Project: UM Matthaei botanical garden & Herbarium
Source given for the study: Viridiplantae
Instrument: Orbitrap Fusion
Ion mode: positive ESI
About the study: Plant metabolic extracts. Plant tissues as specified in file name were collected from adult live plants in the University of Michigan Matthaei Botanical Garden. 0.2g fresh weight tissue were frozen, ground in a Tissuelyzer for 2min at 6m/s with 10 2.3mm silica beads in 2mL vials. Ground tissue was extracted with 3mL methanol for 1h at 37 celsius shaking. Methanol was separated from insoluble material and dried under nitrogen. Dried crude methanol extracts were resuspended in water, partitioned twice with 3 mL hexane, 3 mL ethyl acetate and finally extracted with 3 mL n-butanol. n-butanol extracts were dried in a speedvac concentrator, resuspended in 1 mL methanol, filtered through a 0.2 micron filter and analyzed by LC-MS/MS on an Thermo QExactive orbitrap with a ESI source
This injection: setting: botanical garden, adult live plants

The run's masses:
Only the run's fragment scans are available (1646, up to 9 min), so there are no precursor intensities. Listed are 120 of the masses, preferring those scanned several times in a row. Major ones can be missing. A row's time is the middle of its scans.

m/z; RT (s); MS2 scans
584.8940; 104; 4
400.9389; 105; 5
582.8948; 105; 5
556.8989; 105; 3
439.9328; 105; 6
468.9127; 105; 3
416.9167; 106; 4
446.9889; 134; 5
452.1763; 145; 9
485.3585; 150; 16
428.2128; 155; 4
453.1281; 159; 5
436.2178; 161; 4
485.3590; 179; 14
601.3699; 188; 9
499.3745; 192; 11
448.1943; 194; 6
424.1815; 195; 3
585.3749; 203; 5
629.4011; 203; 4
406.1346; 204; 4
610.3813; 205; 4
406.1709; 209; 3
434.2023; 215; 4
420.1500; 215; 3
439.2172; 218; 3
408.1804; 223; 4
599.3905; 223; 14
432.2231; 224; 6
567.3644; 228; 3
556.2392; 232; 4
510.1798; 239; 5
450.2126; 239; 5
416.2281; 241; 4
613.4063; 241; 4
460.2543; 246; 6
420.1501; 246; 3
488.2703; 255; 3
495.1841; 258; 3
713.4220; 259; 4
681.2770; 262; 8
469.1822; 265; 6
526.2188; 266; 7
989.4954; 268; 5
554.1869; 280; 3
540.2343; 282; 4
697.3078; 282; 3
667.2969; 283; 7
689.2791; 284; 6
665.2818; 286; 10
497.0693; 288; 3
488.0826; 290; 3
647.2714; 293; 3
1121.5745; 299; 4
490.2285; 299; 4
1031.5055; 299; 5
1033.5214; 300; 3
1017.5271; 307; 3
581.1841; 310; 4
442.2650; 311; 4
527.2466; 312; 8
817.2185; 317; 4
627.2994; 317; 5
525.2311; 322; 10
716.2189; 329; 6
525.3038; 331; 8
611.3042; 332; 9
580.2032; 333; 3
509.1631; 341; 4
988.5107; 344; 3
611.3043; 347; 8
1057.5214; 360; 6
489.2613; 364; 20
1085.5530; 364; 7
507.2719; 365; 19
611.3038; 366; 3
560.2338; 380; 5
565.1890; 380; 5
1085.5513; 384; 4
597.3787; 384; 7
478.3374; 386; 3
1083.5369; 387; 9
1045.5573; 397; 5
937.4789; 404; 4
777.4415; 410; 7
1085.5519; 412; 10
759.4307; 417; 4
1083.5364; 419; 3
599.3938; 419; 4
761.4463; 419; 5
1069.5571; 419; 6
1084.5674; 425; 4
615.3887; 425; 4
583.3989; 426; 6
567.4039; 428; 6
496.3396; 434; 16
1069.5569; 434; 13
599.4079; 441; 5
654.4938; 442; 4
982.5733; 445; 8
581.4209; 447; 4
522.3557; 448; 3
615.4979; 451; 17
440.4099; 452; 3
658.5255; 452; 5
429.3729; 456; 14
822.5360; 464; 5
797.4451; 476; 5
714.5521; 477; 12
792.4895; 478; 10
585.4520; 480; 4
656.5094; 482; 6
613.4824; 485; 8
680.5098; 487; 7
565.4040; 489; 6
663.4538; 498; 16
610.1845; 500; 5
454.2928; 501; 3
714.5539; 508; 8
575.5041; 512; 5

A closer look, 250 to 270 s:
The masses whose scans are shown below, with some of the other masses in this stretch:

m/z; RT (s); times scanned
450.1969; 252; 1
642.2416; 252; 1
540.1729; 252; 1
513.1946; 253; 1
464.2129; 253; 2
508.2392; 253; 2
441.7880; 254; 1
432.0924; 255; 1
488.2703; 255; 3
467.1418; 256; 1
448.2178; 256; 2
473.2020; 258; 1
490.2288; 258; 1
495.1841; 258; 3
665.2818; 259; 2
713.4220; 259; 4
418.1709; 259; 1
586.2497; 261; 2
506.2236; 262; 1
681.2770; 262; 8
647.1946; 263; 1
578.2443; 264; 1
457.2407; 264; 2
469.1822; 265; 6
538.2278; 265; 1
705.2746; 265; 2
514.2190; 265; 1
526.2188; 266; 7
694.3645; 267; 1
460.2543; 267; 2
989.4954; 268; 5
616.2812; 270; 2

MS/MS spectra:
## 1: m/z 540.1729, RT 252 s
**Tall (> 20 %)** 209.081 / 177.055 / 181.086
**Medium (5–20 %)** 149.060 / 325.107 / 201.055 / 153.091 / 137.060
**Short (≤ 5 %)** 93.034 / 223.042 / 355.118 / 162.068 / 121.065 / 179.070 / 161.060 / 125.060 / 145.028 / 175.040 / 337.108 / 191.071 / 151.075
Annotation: Ranked ion formulas (unconfirmed): C24H30NO13+, score 0.28.

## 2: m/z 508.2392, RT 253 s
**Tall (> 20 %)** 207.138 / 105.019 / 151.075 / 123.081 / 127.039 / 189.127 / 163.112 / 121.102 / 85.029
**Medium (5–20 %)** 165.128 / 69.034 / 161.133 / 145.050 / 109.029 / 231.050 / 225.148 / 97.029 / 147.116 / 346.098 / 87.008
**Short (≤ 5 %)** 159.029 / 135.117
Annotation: Likely formula C22H34O12 ([M+NH4]+, ion C22H38NO12+). Confidence 0.96.
Peak assignments: 69.034 C4H5O+; 85.029 C4H5O2+; 87.008 C3H3O3+; 97.029 C5H5O2+; 105.019 C3H5O4+; 109.029 C6H5O2+; 121.102 C9H13+; 123.081 C8H11O+; 127.039 C6H7O3+; 135.117 C10H15+; 145.050 C6H9O4+; 147.116 C11H15+; 151.075 C9H11O2+; 159.029 C6H7O5+; 161.133 C12H17+; 163.112 C11H15O+; 165.128 C11H17O+; 189.127 C13H17O+; 207.138 C13H19O2+; 225.148 C13H21O3+; 231.050 C9H11O7+; 346.098 C10H20NO12+

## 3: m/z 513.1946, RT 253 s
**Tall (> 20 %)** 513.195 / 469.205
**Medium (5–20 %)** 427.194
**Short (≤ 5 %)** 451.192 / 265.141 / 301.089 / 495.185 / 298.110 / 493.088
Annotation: Appears at about the same time as scan 2, and the two masses fit one molecule, C22H34O12, as [M+NH4]+ there and [M+Na]+ here. The ion is then C22H34NaO12+.
Peak assignments: 265.141 C13H22NaO4+; 301.089 C11H18NaO8+; 427.194 C19H32NaO9+ (C3H2O3 lost); 469.205 C21H34NaO10+ (CO2 lost); 495.185 C22H32NaO11+ (H2O lost); 513.195 C22H34NaO12+ precursor

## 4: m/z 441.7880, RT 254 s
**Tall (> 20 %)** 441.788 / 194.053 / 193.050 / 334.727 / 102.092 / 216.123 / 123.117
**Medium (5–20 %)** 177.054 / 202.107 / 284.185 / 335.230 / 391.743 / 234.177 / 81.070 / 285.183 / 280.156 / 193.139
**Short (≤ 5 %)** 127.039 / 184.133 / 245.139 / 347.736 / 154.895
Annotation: Fragments with one fitting formula: 127.039 C6H7O3+, 123.117 C9H15+, 102.092 C5H12NO+, 81.070 C6H9+.

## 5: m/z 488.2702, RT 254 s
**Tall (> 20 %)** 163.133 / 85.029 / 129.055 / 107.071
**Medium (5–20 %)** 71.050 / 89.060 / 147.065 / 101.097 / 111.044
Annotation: Likely formula C20H38O12 ([M+NH4]+, ion C20H42NO12+). Confidence 1.00.
Peak assignments: 71.050 C4H7O+; 85.029 C4H5O2+; 89.060 C4H9O2+; 101.097 C6H13O+; 107.071 C4H11O3+; 111.044 C6H7O2+; 129.055 C6H9O3+; 147.065 C6H11O4+; 163.133 C8H19O3+

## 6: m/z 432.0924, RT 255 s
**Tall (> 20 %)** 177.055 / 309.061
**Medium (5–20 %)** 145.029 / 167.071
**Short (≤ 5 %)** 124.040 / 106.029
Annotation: Formula C20H14O10 ([M+NH4]+), rings plus double bonds: 14. No structure assigned.
Peak assignments: 145.029 C9H5O2+; 167.071 C9H11O3+; 177.055 C10H9O3+; 309.061 C14H13O8+

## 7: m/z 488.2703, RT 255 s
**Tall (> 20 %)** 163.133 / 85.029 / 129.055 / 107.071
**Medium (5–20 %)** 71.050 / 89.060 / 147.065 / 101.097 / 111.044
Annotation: Likely formula C20H38O12 ([M+NH4]+, ion C20H42NO12+). Confidence 1.00. Likely class: Organooxygen compounds.
Peak assignments: 71.050 C4H7O+; 85.029 C4H5O2+; 89.060 C4H9O2+; 101.097 C6H13O+; 107.071 C4H11O3+; 111.044 C6H7O2+; 129.055 C6H9O3+; 147.065 C6H11O4+; 163.133 C8H19O3+

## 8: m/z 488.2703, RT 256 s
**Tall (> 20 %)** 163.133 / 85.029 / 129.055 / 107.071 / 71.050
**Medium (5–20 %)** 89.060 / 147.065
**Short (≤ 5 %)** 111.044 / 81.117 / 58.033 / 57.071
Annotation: Likely formula C20H38O12 ([M+NH4]+, ion C20H42NO12+). Confidence 1.00.
Peak assignments: 71.050 C4H7O+; 85.029 C4H5O2+; 89.060 C4H9O2+; 107.071 C4H11O3+; 111.044 C6H7O2+; 129.055 C6H9O3+; 147.065 C6H11O4+; 163.133 C8H19O3+

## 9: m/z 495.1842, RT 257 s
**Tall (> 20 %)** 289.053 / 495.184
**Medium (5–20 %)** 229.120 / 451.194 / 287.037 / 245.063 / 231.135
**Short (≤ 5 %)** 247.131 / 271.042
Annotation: Likely formula C22H32O11 ([M+Na]+, ion C22H32NaO11+). Confidence 0.99.
Peak assignments: 229.120 C13H18NaO2+; 231.135 C13H20NaO2+; 245.063 C8H14NaO7+; 247.131 C13H20NaO3+; 287.037 C9H12NaO9+; 289.053 C9H14NaO9+; 451.194 C21H32NaO9+ (CO2 lost); 495.184 C22H32NaO11+ precursor

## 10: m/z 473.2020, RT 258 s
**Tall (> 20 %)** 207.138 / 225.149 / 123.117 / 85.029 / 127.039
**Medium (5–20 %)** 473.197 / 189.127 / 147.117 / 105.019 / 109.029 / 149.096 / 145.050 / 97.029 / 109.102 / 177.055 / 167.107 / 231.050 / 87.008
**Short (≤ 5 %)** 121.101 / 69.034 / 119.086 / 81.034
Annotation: Comes out with scan 2, and together they fit one molecule, C22H34O12, as [M+NH4]+ there and [M+H-H2O]+ here. The ion is then C22H33O11+.
Peak assignments: 69.034 C4H5O+; 85.029 C4H5O2+; 87.008 C3H3O3+; 97.029 C5H5O2+; 105.019 C3H5O4+; 109.029 C6H5O2+; 109.102 C8H13+; 121.101 C9H13+; 123.117 C9H15+; 127.039 C6H7O3+; 145.050 C6H9O4+; 147.117 C11H15+; 149.096 C10H13O+; 167.107 C10H15O2+; 177.055 C10H9O3+; 189.127 C13H17O+; 207.138 C13H19O2+; 225.149 C13H21O3+; 231.050 C9H11O7+; 473.197 C22H33O11+ precursor

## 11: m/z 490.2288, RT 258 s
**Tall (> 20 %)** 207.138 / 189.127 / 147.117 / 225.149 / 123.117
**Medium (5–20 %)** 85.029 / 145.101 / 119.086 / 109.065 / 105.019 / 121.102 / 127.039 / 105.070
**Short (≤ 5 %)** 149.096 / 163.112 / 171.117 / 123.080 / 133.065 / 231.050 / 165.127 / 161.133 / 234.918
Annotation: Comes out with scan 9, and the two masses fit one molecule, C22H32O11, as [M+Na]+ there and [M+NH4]+ here. The ion is then C22H36NO11+.
Peak assignments: 85.029 C4H5O2+; 105.019 C3H5O4+; 105.070 C8H9+; 109.065 C7H9O+; 119.086 C9H11+; 121.102 C9H13+; 123.117 C9H15+; 127.039 C6H7O3+; 145.101 C11H13+; 147.117 C11H15+; 149.096 C10H13O+; 189.127 C13H17O+; 207.138 C13H19O2+; 225.149 C13H21O3+

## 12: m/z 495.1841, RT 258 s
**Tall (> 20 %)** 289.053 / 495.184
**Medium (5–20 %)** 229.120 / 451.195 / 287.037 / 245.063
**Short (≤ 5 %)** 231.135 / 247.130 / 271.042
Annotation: Likely formula C22H32O11 ([M+Na]+, ion C22H32NaO11+). Confidence 0.99.
Peak assignments: 229.120 C13H18NaO2+; 231.135 C13H20NaO2+; 245.063 C8H14NaO7+; 247.130 C13H20NaO3+; 287.037 C9H12NaO9+; 289.053 C9H14NaO9+; 451.195 C21H32NaO9+ (CO2 lost); 495.184 C22H32NaO11+ precursor

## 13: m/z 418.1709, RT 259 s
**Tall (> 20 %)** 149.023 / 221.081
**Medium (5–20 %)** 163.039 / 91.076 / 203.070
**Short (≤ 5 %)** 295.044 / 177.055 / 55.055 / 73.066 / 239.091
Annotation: Likely formula C18H24O10 ([M+NH4]+, ion C18H28NO10+). Confidence 0.96.
Peak assignments: 55.055 C4H7+; 91.076 C4H11O2+; 149.023 C8H5O3+; 163.039 C9H7O3+; 177.055 C10H9O3+; 203.070 C12H11O3+; 221.081 C12H13O4+

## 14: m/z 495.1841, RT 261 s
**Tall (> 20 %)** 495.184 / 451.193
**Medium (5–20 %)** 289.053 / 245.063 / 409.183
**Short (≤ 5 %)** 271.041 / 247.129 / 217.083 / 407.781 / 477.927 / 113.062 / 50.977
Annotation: Likely formula C22H32O11 ([M+Na]+, ion C22H32NaO11+). Confidence 0.97.
Peak assignments: 217.083 C11H14NaO3+; 245.063 C8H14NaO7+; 289.053 C9H14NaO9+; 409.183 C19H30NaO8+ (C3H2O3 lost); 451.193 C21H32NaO9+ (CO2 lost); 495.184 C22H32NaO11+ precursor

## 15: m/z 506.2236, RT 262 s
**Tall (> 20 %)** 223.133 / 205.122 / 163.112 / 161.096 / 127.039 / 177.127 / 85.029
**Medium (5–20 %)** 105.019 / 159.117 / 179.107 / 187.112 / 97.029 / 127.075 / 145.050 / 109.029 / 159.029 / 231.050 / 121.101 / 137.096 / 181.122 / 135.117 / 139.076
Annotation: Likely formula C22H32O12 ([M+NH4]+, ion C22H36NO12+). Confidence 0.97.
Peak assignments: 85.029 C4H5O2+; 97.029 C5H5O2+; 105.019 C3H5O4+; 109.029 C6H5O2+; 121.101 C9H13+; 127.039 C6H7O3+; 127.075 C7H11O2+; 135.117 C10H15+; 137.096 C9H13O+; 139.076 C8H11O2+; 145.050 C6H9O4+; 159.029 C6H7O5+; 159.117 C12H15+; 161.096 C11H13O+; 163.112 C11H15O+; 177.127 C12H17O+; 179.107 C11H15O2+; 181.122 C11H17O2+; 187.112 C13H15O+; 205.122 C13H17O2+; 223.133 C13H19O3+; 231.050 C9H11O7+

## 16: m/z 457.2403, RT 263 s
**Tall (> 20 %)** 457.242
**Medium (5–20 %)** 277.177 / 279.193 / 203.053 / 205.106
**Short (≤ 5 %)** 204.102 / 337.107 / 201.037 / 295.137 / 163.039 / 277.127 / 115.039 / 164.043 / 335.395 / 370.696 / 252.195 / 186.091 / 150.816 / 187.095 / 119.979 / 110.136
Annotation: Likely formula C21H38O9 ([M+Na]+, ion C21H38NaO9+). Confidence 0.93.
Peak assignments: 115.039 C5H7O3+; 163.039 C9H7O3+; 187.095 C7H16NaO4+; 201.037 C6H10NaO6+; 203.053 C6H12NaO6+; 277.127 C10H22NaO7+; 277.177 C15H26NaO3+; 279.193 C15H28NaO3+; 457.242 C21H38NaO9+ precursor

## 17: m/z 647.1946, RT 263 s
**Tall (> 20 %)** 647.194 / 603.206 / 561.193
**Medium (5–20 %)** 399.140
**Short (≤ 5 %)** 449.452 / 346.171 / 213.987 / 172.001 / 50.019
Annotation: Likely formula C29H36O15 ([M+Na]+, ion C29H36NaO15+). Confidence 0.90.
Peak assignments: 603.206 C28H36NaO13+ (CO2 lost); 647.194 C29H36NaO15+ precursor
Possible structures for C29H36O15 [M+Na]+ (probability): COc1cc(C=CCO)ccc1OC(CO)C(O)c1ccc(OC2OC(COC(=O)CC(=O)O)C(O)C(O)C2O)c(OC)c1 (in silico), p=15%; something else, p=85%

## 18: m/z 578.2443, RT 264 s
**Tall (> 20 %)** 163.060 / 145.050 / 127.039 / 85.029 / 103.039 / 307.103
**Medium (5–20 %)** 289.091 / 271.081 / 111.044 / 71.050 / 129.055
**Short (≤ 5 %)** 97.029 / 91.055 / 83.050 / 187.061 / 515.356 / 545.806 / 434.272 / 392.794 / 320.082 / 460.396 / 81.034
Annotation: Likely formula C25H36O14 ([M+NH4]+, ion C25H40NO14+). Confidence 0.98.
Peak assignments: 71.050 C4H7O+; 85.029 C4H5O2+; 91.055 C7H7+; 97.029 C5H5O2+; 103.039 C4H7O3+; 111.044 C6H7O2+; 127.039 C6H7O3+; 129.055 C6H9O3+; 145.050 C6H9O4+; 163.060 C6H11O5+; 271.081 C12H15O7+; 289.091 C12H17O8+; 307.103 C12H19O9+

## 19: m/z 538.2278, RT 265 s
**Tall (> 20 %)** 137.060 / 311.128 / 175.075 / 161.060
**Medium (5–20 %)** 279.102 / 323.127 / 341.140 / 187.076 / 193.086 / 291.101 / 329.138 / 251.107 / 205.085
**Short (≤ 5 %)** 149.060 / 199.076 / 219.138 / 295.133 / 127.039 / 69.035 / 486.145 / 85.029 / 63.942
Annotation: C26H32O11, [M+NH4]+: Dehydrodiconiferyl alcohol 4-O-beta-D-glucopyranoside or an isomer (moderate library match). COc1cc(C2Oc3c(OC)cc(C=CCO)cc3C2CO)ccc1OC1OC(CO)C(O)C(O)C1O.
Peak assignments: 85.029 C4H5O2+; 137.060 C8H9O2+; 149.060 C9H9O2+; 161.060 C10H9O2+; 175.075 C11H11O2+; 187.076 C12H11O2+; 193.086 C11H13O3+; 199.076 C13H11O2+; 251.107 C17H15O2+; 279.102 C18H15O3+; 291.101 C19H15O3+; 311.128 C19H19O4+; 329.138 C19H21O5+; 341.140 C20H21O5+

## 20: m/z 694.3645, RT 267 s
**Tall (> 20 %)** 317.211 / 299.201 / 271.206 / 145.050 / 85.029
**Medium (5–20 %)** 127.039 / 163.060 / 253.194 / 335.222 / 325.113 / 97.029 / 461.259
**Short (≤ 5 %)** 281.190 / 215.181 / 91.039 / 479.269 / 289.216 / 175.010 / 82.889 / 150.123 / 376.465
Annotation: Likely formula C32H52O15 ([M+NH4]+, ion C32H56NO15+). Confidence 0.89.
Peak assignments: 85.029 C4H5O2+; 97.029 C5H5O2+; 127.039 C6H7O3+; 145.050 C6H9O4+; 163.060 C6H11O5+; 253.194 C19H25+; 271.206 C19H27O+; 299.201 C20H27O2+; 317.211 C20H29O3+; 325.113 C12H21O10+; 335.222 C20H31O4+; 461.259 C19H41O12+

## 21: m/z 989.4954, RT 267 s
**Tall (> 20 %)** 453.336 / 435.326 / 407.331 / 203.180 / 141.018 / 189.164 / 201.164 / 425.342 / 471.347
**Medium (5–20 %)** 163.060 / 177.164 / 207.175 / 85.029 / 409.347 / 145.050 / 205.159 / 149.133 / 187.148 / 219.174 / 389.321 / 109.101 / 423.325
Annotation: Tentatively CC1(C)CCC2(C(=O)OC3OC(CO)C(O)C(O)C3O)CCC3(C)C(=CCC4C5(C)CC(O)C(OC6OC(CO)C(O)C(OC7OC(C(=O)O)C(O)C(O)C7O)C6O)C(C)(CO)C5CCC43C)C2C1 or a related isomer (C48H76O21, [M+H]+). Confidence 0.52.
Peak assignments: 85.029 C4H5O2+; 109.101 C8H13+; 141.018 C6H5O4+; 145.050 C6H9O4+; 149.133 C11H17+; 163.060 C6H11O5+; 177.164 C13H21+; 187.148 C14H19+; 189.164 C14H21+; 201.164 C15H21+; 203.180 C15H23+; 205.159 C14H21O+; 207.175 C14H23O+; 219.174 C15H23O+; 389.321 C29H41+; 407.331 C29H43O+; 409.347 C29H45O+; 423.325 C29H43O2+; 425.342 C29H45O2+; 435.326 C30H43O2+; 453.336 C30H45O3+; 471.347 C30H47O4+

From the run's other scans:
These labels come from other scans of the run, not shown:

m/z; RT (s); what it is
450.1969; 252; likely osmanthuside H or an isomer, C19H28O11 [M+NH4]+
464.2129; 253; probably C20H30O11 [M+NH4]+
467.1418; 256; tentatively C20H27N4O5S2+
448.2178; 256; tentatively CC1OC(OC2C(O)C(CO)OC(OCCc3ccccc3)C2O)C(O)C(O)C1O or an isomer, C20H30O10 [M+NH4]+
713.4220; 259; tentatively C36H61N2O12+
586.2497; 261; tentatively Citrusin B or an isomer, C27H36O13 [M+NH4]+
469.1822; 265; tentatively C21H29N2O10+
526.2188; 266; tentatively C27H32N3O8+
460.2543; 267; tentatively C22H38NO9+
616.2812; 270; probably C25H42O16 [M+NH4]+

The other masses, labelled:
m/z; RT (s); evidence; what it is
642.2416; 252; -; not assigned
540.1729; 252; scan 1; not assigned
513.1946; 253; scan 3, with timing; probably [M+Na]+ of the molecule that gives 508.2392 (C22H34O12)
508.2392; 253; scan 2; probably C22H34O12 [M+NH4]+
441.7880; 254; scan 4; not assigned
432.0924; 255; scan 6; probably C20H14O10 [M+NH4]+
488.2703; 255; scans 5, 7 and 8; probably C20H38O12 [M+NH4]+
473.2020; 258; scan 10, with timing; probably [M+H]+ of the molecule that gives 495.1841 (C22H32O11)
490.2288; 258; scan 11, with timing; probably [M+NH4]+ of the molecule that gives 495.1841 (C22H32O11)
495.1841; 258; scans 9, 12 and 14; probably C22H32O11 [M+Na]+
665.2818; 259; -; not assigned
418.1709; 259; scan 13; probably C18H24O10 [M+NH4]+
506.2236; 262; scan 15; probably C22H32O12 [M+NH4]+
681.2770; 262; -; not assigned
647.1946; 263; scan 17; probably C29H36O15 [M+Na]+
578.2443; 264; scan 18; probably C25H36O14 [M+NH4]+
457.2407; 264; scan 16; probably C21H38O9 [M+Na]+
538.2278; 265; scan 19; tentatively Dehydrodiconiferyl alcohol 4-O-beta-D-glucopyranoside or an isomer, C26H32O11 [M+NH4]+
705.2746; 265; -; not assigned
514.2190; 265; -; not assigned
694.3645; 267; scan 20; probably C32H52O15 [M+NH4]+
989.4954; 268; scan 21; tentatively CC1(C)CCC2(C(=O)OC3OC(CO)C(O)C(O)C3O)CCC3(C)C(=CCC4C5(C)CC(O)C(OC6OC(CO)C(O)C(OC7OC(C(=O)O)C(O)C(O)C7O)C6O)C(C)(CO)C5CCC43C)C2C1 or an isomer, C48H76O21 [M+H]+

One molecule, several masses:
- At 253 s, 2 masses probably come from one molecule, C22H34O12: 508.2392 [M+NH4]+ and 513.1946 [M+Na]+.
- At 258 s, 3 masses probably come from one molecule, C22H32O11: 495.1841 [M+Na]+, 473.2020 [M+H]+ and 490.2288 [M+NH4]+.